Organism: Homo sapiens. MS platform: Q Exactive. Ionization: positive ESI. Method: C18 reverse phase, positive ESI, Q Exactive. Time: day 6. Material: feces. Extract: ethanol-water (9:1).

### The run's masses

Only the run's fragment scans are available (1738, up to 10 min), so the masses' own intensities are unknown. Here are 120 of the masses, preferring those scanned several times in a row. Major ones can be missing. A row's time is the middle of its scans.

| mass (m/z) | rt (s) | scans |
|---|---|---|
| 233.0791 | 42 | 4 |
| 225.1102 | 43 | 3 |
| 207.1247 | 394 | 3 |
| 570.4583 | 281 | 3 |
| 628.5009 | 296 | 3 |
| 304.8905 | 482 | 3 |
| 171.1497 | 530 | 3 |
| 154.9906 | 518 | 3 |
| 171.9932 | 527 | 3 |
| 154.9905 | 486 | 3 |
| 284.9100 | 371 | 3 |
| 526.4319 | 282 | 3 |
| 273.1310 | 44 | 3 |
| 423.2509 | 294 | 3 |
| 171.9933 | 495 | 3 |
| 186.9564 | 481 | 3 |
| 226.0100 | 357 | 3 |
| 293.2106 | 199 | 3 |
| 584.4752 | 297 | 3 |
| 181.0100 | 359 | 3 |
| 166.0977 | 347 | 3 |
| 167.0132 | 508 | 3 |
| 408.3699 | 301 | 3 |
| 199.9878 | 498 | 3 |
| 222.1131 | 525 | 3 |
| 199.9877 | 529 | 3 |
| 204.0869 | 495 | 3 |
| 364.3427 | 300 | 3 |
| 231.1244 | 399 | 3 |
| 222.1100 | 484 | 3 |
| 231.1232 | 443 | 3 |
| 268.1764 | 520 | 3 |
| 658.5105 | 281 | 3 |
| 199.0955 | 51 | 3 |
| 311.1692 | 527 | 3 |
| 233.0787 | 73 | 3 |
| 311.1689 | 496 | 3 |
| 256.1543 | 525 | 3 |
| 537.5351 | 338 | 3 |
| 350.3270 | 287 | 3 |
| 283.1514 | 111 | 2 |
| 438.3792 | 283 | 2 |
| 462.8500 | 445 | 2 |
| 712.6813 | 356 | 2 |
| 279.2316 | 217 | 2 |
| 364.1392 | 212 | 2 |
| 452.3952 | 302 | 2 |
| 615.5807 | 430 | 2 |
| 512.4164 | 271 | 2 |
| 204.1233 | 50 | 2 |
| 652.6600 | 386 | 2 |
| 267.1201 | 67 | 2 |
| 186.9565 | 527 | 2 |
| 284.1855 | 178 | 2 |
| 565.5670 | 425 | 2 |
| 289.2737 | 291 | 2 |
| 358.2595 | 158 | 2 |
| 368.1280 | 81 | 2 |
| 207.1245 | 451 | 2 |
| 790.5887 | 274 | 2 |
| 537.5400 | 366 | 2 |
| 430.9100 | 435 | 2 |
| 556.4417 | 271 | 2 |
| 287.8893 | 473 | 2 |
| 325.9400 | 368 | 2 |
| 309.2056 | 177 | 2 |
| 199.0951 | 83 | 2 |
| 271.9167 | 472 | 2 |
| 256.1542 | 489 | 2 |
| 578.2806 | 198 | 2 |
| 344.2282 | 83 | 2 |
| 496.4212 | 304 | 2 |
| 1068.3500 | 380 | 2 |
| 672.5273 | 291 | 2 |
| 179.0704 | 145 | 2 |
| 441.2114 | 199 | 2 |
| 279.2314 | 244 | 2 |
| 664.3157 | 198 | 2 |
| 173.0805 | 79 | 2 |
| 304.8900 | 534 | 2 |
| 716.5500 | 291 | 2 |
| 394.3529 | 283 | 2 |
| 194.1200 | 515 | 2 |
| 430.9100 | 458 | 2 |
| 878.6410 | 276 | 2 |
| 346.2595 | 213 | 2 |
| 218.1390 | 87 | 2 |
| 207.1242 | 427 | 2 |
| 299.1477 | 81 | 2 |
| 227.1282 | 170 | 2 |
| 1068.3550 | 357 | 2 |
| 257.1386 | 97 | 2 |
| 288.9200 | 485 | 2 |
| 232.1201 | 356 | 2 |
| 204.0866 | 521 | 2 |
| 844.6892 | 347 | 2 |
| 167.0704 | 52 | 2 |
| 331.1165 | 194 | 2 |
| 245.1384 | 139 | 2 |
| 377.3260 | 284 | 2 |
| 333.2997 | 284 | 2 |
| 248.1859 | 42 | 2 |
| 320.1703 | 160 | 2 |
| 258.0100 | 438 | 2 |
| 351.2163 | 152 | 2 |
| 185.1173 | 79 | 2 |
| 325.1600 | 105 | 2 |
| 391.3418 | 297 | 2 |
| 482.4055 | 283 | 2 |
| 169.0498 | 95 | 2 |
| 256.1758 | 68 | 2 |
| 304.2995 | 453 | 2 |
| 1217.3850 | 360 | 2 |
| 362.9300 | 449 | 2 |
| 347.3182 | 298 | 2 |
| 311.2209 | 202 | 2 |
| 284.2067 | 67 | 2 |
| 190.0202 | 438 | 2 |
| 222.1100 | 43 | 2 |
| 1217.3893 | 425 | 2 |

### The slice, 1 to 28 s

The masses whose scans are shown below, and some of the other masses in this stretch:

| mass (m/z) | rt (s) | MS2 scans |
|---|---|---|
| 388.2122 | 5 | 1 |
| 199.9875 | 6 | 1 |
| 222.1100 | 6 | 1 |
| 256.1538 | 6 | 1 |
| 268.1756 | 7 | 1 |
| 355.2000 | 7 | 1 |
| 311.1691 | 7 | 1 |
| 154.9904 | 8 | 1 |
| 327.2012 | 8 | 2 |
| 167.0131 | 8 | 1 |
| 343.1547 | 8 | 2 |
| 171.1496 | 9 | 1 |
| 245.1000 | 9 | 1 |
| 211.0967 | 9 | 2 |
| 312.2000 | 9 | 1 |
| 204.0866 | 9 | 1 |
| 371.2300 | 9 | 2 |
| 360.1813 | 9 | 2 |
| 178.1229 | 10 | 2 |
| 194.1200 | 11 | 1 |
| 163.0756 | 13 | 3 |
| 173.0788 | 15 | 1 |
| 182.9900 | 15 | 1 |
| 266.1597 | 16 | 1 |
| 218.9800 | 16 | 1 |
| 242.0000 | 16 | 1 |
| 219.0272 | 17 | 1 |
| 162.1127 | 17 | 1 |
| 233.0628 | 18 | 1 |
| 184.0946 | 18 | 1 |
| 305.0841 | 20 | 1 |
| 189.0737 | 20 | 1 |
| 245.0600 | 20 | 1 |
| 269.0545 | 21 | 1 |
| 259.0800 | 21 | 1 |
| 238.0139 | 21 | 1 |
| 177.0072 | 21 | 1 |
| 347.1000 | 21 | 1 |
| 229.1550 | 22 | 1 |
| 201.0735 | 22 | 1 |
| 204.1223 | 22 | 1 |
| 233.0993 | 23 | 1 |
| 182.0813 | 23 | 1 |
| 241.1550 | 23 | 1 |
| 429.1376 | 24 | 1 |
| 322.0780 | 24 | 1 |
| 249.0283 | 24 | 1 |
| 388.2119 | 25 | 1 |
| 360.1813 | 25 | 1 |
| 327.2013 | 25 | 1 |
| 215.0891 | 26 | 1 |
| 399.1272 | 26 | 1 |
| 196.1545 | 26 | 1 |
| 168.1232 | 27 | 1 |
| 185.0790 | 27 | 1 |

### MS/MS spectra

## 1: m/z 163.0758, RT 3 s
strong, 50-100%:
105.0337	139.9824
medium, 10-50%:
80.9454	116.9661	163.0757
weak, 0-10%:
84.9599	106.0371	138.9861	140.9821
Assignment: Composition C10H11O2+; not identified further. Possibly formed in the source. Much of the strong signal is not assigned to this ion.

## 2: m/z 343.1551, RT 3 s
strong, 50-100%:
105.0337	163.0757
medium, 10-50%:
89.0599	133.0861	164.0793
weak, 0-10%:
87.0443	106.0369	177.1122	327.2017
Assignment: [M+H]+ of C20H22O5; best candidate, uncertain: Di(propylene glycol) dibenzoate, CC(COCC(C)OC(=O)c1ccccc1)OC(=O)c1ccccc1. (p = 0.59). Likely class: Benzene and substituted derivatives.
Chance of each structure for C20H22O5 [M+H]+: Di(propylene glycol) dibenzoate, CC(COCC(C)OC(=O)c1ccccc1)OC(=O)c1ccccc1 0.59 | 2-(2-benzoyloxypropoxy)propyl benzoate, CC(COC(=O)c1ccccc1)OCC(C)OC(=O)c1ccccc1 0.11 | 3-(3-benzoyloxypropoxy)propyl benzoate, O=C(OCCCOCCCOC(=O)c1ccccc1)c1ccccc1 0.10 | 2-(1-benzoyloxypropan-2-yloxy)propyl benzoate, CC(COC(=O)c1ccccc1)OC(C)COC(=O)c1ccccc1 0.09 | none of these 0.11
Peaks: 87.0443 C4H7O2+ | 105.0337 C7H5O+ | 163.0757 C10H11O2+

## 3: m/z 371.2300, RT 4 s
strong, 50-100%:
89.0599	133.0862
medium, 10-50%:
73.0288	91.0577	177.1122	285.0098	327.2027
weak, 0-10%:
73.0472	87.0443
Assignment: [M+H]+ of C16H34O9; best candidate, uncertain: Octaethylene glycol, OCCOCCOCCOCCOCCOCCOCCOCCO. (p = 0.64).
Chance of each structure for C16H34O9 [M+H]+: Octaethylene glycol, OCCOCCOCCOCCOCCOCCOCCOCCO 0.64 | none of these 0.36
Peaks: 73.0288 C3H5O2+ | 87.0443 C4H7O2+ | 89.0599 C4H9O2+ | 133.0862 C6H13O3+ | 177.1122 C8H17O4+ | 327.2027 C14H31O8+ (C2H4O lost)

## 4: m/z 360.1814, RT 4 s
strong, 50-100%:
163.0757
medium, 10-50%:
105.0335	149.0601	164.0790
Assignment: [M+NH4]+ of C20H22O5; best candidate, uncertain: Di(propylene glycol) dibenzoate, CC(COCC(C)OC(=O)c1ccccc1)OC(=O)c1ccccc1. (p = 0.62). Likely class: Benzene and substituted derivatives.
Chance of each structure for C20H22O5 [M+NH4]+: Di(propylene glycol) dibenzoate, CC(COCC(C)OC(=O)c1ccccc1)OC(=O)c1ccccc1 0.62 | 2-(2-benzoyloxypropoxy)propyl benzoate, CC(COC(=O)c1ccccc1)OCC(C)OC(=O)c1ccccc1 0.14 | 2-(1-benzoyloxypropan-2-yloxy)propyl benzoate, CC(COC(=O)c1ccccc1)OC(C)COC(=O)c1ccccc1 0.06 | 3-(3-benzoyloxypropoxy)propyl benzoate, O=C(OCCCOCCCOC(=O)c1ccccc1)c1ccccc1 0.04 | none of these 0.14
Peaks: 105.0335 C7H5O+ | 149.0601 C9H9O2+ | 163.0757 C10H11O2+

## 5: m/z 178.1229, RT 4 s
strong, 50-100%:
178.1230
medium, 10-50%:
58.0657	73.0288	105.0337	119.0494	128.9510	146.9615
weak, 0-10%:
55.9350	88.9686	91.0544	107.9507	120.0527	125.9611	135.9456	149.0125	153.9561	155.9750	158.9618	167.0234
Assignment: [M]+ of C11H16NO; a weak lead is trimethyl(phenacyl)azanium, C[N+](C)(C)CC(=O)c1ccccc1 or something close to it. (p = 0.52).
Chance of each structure for C11H16NO [M]+: trimethyl(phenacyl)azanium, C[N+](C)(C)CC(=O)c1ccccc1 0.20 | none of these 0.80
Peaks: 58.0657 C3H8N+ | 91.0544 C7H7+ (C4H9NO lost) | 105.0337 C7H5O+ (C4H11N lost) | 119.0494 C8H7O+ (C3H9N lost) | 178.1230 C11H16NO+ (precursor)

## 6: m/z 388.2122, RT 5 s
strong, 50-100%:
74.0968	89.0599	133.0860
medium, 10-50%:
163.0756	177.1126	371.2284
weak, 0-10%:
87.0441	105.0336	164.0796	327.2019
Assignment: Ion formula probably C22H30NO5+. (p = 0.64).
Peaks: 74.0968 C4H12N+ | 87.0441 C4H7O2+ | 105.0336 C7H5O+ | 163.0756 C10H11O2+

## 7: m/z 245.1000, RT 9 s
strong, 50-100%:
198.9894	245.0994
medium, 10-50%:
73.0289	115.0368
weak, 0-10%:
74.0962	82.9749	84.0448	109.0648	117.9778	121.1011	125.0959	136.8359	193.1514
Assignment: C9H18NaO6+; most likely C9H18O6 as [M+Na]+. No structure assigned.

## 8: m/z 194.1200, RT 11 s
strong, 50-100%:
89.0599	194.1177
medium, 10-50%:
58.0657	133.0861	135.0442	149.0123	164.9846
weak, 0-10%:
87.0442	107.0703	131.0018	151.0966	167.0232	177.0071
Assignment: C11H16NO2+; most likely C11H15NO2 as [M+H]+. No structure assigned. (p = 0.87).
Peaks: 58.0657 C3H8N+ | 87.0442 C4H7O2+ | 135.0442 C8H7O2+ (C3H9N lost) | 194.1177 C11H16NO2+ (precursor)

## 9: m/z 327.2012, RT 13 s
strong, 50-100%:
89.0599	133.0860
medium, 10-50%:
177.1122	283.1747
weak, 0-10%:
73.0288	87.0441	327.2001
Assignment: [M+H]+ of C14H30O8; best candidate, uncertain: heptaethylene glycol, OCCOCCOCCOCCOCCOCCOCCO. (p = 0.59). Likely class: Organooxygen compounds.
Chance of each structure for C14H30O8 [M+H]+: heptaethylene glycol, OCCOCCOCCOCCOCCOCCOCCO 0.59 | none of these 0.41
Peaks: 73.0288 C3H5O2+ | 87.0441 C4H7O2+ | 89.0599 C4H9O2+ | 133.0860 C6H13O3+ | 177.1122 C8H17O4+ | 283.1747 C12H27O7+ (C2H4O lost) | 327.2001 C14H31O8+ (precursor)

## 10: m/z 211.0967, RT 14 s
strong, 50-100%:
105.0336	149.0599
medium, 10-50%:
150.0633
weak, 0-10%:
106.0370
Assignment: [M+H]+ of C11H14O4; a weak lead is 2-(2-Hydroxyethoxy)ethyl benzoate, O=C(OCCOCCO)c1ccccc1 or something close to it. (p = 0.52). Likely class: Benzene and substituted derivatives.
Chance of each structure for C11H14O4 [M+H]+: 2-(2-Hydroxyethoxy)ethyl benzoate, O=C(OCCOCCO)c1ccccc1 0.44 | none of these 0.56
Peaks: 105.0336 C7H5O+ | 149.0599 C9H9O2+ (C2H6O2 lost)

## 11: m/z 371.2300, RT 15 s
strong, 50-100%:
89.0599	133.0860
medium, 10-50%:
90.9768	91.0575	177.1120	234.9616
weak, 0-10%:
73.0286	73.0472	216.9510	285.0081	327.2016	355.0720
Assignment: [M+H]+ of C16H34O9, probably Octaethylene glycol, OCCOCCOCCOCCOCCOCCOCCOCCO. (p = 0.86). Likely class: Organooxygen compounds.
Chance of each structure for C16H34O9 [M+H]+: Octaethylene glycol, OCCOCCOCCOCCOCCOCCOCCOCCO 0.86 | none of these 0.14
Peaks: 73.0286 C3H5O2+ | 89.0599 C4H9O2+ (*CCOCCO) | 133.0860 C6H13O3+ (*CCOCCOCCO) | 177.1120 C8H17O4+ (*CCOCCOCCOCCO) | 327.2016 C14H31O8+ (C2H4O lost)

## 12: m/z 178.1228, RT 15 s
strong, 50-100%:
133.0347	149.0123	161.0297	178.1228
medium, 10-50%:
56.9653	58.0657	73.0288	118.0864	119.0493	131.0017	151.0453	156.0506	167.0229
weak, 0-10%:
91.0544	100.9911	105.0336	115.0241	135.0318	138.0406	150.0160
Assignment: Ion formula probably C11H16NO+. Much of the strong signal is not assigned to this ion.

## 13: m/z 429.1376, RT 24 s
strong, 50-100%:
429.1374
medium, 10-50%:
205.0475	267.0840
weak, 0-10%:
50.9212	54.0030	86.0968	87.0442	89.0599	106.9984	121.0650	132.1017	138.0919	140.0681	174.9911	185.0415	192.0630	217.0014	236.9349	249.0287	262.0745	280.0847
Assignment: [M+Na]+ of C17H26O11; a weak lead is COc1cc(C(O)C(O)CO)cc(OC)c1OC1OC(CO)C(O)C(O)C1O or something close to it. This scan alone may not settle the call. (p = 0.59).
Peaks: 87.0442 C4H7O2+ | 89.0599 C4H9O2+ | 106.9984 C2H3O5+ | 121.0650 C8H9O+ | 185.0415 C6H10NaO5+ | 205.0475 C9H10NaO4+ | 267.0840 C11H16NaO6+ | 429.1374 C17H26NaO11+ (precursor)

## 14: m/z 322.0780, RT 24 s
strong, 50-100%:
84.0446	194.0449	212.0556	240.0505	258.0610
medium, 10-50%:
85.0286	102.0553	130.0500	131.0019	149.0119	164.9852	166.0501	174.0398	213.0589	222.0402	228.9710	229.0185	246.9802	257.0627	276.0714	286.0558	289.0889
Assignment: C11H16NO10+; most likely C11H15NO10 as [M+H]+. No structure assigned. (p = 0.95). Likely class: Carboxylic acids and derivatives.
Chance of each structure for C11H15NO10 [M+H]+: O=C(O)CCC(NC(=O)CC(O)(CC(=O)O)C(=O)O)C(=O)O 0.37 | O=C(O)CCC(NC(=O)C(O)(CC(=O)O)CC(=O)O)C(=O)O 0.11 | NC(CCC(=O)O)C(=O)OC(CC(=O)O)(CC(=O)O)C(=O)O 0.06 | none of these 0.46
Peaks: 84.0446 C4H6NO+ | 85.0286 C4H5O2+ | 102.0553 C4H8NO2+ | 130.0500 C5H8NO3+ | 166.0501 C8H8NO3+ | 174.0398 C6H8NO5+ | 194.0449 C9H8NO4+ | 212.0556 C9H10NO5+ | 222.0402 C10H8NO5+ | 240.0505 C10H10NO6+ | 258.0610 C10H12NO7+ (CH2O2 + H2O lost) | 276.0714 C10H14NO8+ (CH2O2 lost) | 286.0558 C11H12NO8+ (2 H2O lost)

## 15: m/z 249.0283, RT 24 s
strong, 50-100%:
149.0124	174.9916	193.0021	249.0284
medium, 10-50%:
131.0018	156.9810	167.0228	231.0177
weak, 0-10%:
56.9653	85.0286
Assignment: Likely metal adduct ion. (p = 0.68)

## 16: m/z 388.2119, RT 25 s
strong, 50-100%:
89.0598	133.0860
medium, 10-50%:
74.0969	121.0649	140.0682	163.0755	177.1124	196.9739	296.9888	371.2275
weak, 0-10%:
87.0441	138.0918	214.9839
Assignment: Ion formula probably C22H30NO5+. (p = 0.64).
Peaks: 74.0969 C4H12N+ | 87.0441 C4H7O2+ | 121.0649 C8H9O+ | 138.0918 C8H12NO+ | 163.0755 C10H11O2+

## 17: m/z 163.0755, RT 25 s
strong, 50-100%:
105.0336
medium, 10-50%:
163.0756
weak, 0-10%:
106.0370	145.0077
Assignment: C10H11O2+; most likely C10H10O2 as [M+H]+. No structure assigned. This scan alone may not settle the call. (p = 0.93).
Chance of each structure: Allyl benzoate, C=CCOC(=O)c1ccccc1 as [M+H]+ 0.23 | CC(C)C(=O)c1ccc(O)c(O)c1 as [M+H-H2O]+ 0.12 | Benzoylacetone, CC(=O)CC(=O)c1ccccc1 as [M+H]+ 0.06 | none of these 0.59
Peaks: 105.0336 C7H5O+ (C3H6O lost) | 163.0756 C10H11O2+ (precursor)

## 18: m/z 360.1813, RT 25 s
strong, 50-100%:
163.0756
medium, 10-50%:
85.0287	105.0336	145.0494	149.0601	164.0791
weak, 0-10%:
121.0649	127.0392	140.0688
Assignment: [M+NH4]+ of C20H22O5; best candidate, uncertain: Di(propylene glycol) dibenzoate, CC(COCC(C)OC(=O)c1ccccc1)OC(=O)c1ccccc1. (p = 0.60). Likely class: Benzene and substituted derivatives.
Chance of each structure for C20H22O5 [M+NH4]+: Di(propylene glycol) dibenzoate, CC(COCC(C)OC(=O)c1ccccc1)OC(=O)c1ccccc1 0.60 | 2-(2-benzoyloxypropoxy)propyl benzoate, CC(COC(=O)c1ccccc1)OCC(C)OC(=O)c1ccccc1 0.14 | 2-(1-benzoyloxypropan-2-yloxy)propyl benzoate, CC(COC(=O)c1ccccc1)OC(C)COC(=O)c1ccccc1 0.06 | 3-(3-benzoyloxypropoxy)propyl benzoate, O=C(OCCCOCCCOC(=O)c1ccccc1)c1ccccc1 0.04 | none of these 0.16
Peaks: 85.0287 C4H5O2+ | 105.0336 C7H5O+ | 121.0649 C8H9O+ | 127.0392 C6H7O3+ | 145.0494 C6H9O4+ | 149.0601 C9H9O2+ | 163.0756 C10H11O2+

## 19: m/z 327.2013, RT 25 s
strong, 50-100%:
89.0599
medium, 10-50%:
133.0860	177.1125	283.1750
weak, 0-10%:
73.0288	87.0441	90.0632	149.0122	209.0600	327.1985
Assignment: [M+H]+ of C14H30O8; best candidate, uncertain: heptaethylene glycol, OCCOCCOCCOCCOCCOCCOCCO. (p = 0.58). Likely class: Organooxygen compounds.
Chance of each structure for C14H30O8 [M+H]+: heptaethylene glycol, OCCOCCOCCOCCOCCOCCOCCO 0.58 | none of these 0.42
Peaks: 73.0288 C3H5O2+ | 87.0441 C4H7O2+ | 89.0599 C4H9O2+ | 133.0860 C6H13O3+ | 177.1125 C8H17O4+ | 283.1750 C12H27O7+ (C2H4O lost) | 327.1985 C14H31O8+ (precursor)

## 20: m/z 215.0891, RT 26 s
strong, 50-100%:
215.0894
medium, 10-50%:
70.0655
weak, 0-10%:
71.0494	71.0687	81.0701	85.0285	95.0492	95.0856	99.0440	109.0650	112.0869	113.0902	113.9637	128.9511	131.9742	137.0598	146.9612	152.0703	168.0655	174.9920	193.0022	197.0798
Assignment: By mass alone: 112.0869 C5H10N3+, 71.0494 C4H7O+, 70.0655 C4H8N+.

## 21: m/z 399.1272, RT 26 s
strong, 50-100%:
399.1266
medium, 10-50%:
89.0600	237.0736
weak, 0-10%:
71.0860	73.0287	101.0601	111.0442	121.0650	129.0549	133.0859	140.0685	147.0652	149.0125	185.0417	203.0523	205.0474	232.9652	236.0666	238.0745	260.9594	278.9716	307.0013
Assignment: C16H24NaO10+; most likely C16H24O10 as [M+Na]+. No structure assigned. This scan alone may not settle the call. (p = 0.90).
Peaks: 71.0860 C5H11+ | 73.0287 C3H5O2+ | 89.0600 C4H9O2+ | 101.0601 C5H9O2+ | 111.0442 C6H7O2+ | 121.0650 C8H9O+ | 129.0549 C6H9O3+ | 133.0859 C6H13O3+ | 147.0652 C6H11O4+ | 185.0417 C6H10NaO5+ | 203.0523 C6H12NaO6+ | 205.0474 C9H10NaO4+ | 236.0666 C10H13NaO5+• | 237.0736 C10H14NaO5+ | 399.1266 C16H24NaO10+ (precursor)

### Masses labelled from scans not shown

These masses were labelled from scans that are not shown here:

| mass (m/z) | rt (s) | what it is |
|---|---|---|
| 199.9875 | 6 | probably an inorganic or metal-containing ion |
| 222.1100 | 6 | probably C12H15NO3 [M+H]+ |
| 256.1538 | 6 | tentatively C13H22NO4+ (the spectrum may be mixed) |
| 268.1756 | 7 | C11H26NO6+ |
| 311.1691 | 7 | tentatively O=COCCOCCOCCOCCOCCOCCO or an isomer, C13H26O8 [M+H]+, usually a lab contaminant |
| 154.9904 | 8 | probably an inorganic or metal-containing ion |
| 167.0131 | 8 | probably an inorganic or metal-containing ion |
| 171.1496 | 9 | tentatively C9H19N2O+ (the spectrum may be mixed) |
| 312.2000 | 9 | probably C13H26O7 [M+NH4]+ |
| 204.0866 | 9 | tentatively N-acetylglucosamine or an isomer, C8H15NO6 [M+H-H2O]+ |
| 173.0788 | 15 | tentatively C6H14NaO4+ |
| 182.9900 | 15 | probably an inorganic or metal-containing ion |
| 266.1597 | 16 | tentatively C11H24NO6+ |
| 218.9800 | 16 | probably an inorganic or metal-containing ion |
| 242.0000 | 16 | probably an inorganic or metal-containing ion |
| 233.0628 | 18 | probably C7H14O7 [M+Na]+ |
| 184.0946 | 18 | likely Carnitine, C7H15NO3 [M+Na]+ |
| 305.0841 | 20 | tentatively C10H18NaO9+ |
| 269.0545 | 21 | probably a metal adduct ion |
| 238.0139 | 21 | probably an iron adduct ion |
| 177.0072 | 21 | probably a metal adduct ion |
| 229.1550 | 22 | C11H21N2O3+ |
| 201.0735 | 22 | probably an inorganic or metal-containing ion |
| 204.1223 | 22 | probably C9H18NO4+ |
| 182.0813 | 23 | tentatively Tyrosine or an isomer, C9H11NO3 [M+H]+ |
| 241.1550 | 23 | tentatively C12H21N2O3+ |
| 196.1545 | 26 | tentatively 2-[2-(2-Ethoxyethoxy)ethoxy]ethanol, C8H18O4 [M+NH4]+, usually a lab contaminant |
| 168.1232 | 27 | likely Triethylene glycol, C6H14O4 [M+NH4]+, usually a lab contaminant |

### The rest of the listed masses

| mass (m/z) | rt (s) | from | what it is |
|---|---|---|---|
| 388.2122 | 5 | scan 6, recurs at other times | tentatively C22H30NO5+ (perhaps background, or a peak's tail) |
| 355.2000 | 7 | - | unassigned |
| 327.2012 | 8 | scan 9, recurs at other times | tentatively heptaethylene glycol, C14H30O8 [M+H]+, usually a lab contaminant (perhaps background, or a peak's tail) |
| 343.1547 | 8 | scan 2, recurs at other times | tentatively Di(propylene glycol) dibenzoate, C20H22O5 [M+H]+, usually a lab contaminant (perhaps background, or a peak's tail) |
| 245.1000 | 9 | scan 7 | probably C9H18O6 [M+Na]+ |
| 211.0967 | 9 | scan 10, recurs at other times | tentatively 2-(2-Hydroxyethoxy)ethyl benzoate or an isomer, C11H14O4 [M+H]+, usually a lab contaminant (perhaps background, or a peak's tail) |
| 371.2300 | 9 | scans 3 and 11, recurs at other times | likely Octaethylene glycol, C16H34O9 [M+H]+, usually a lab contaminant (perhaps background, or a peak's tail) |
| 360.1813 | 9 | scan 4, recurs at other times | tentatively Di(propylene glycol) dibenzoate, C20H22O5 [M+NH4]+, usually a lab contaminant (perhaps background, or a peak's tail) |
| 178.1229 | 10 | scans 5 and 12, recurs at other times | tentatively trimethyl(phenacyl)azanium or an isomer, C11H16NO [M]+ (perhaps background, or a peak's tail) |
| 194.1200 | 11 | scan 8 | probably C11H15NO2 [M+H]+ |
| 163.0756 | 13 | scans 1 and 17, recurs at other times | probably C10H10O2 [M+H]+ (perhaps background, or a peak's tail) |
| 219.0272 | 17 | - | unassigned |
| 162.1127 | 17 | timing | probably [M+H]+ of the molecule that gives 184.0946 (likely Carnitine) |
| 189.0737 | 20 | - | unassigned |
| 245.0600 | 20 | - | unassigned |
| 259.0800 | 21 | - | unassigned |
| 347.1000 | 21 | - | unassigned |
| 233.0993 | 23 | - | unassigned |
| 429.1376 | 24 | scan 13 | tentatively COc1cc(C(O)C(O)CO)cc(OC)c1OC1OC(CO)C(O)C(O)C1O or an isomer, C17H26O11 [M+Na]+ |
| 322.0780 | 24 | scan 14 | probably C11H15NO10 [M+H]+ |
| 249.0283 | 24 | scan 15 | probably a metal adduct ion |
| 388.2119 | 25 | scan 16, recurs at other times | tentatively C22H30NO5+ (perhaps background, or a peak's tail) |
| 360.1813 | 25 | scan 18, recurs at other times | tentatively Di(propylene glycol) dibenzoate, C20H22O5 [M+NH4]+, usually a lab contaminant (perhaps background, or a peak's tail) |
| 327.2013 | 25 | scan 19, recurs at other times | tentatively heptaethylene glycol, C14H30O8 [M+H]+, usually a lab contaminant (perhaps background, or a peak's tail) |
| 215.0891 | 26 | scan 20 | unassigned |
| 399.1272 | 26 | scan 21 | probably C16H24O10 [M+Na]+ |
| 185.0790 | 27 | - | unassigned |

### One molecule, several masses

- At 18 s, 2 masses probably come from one molecule, likely Carnitine (C7H15NO3): 184.0946 [M+Na]+ and 162.1127 [M+H]+.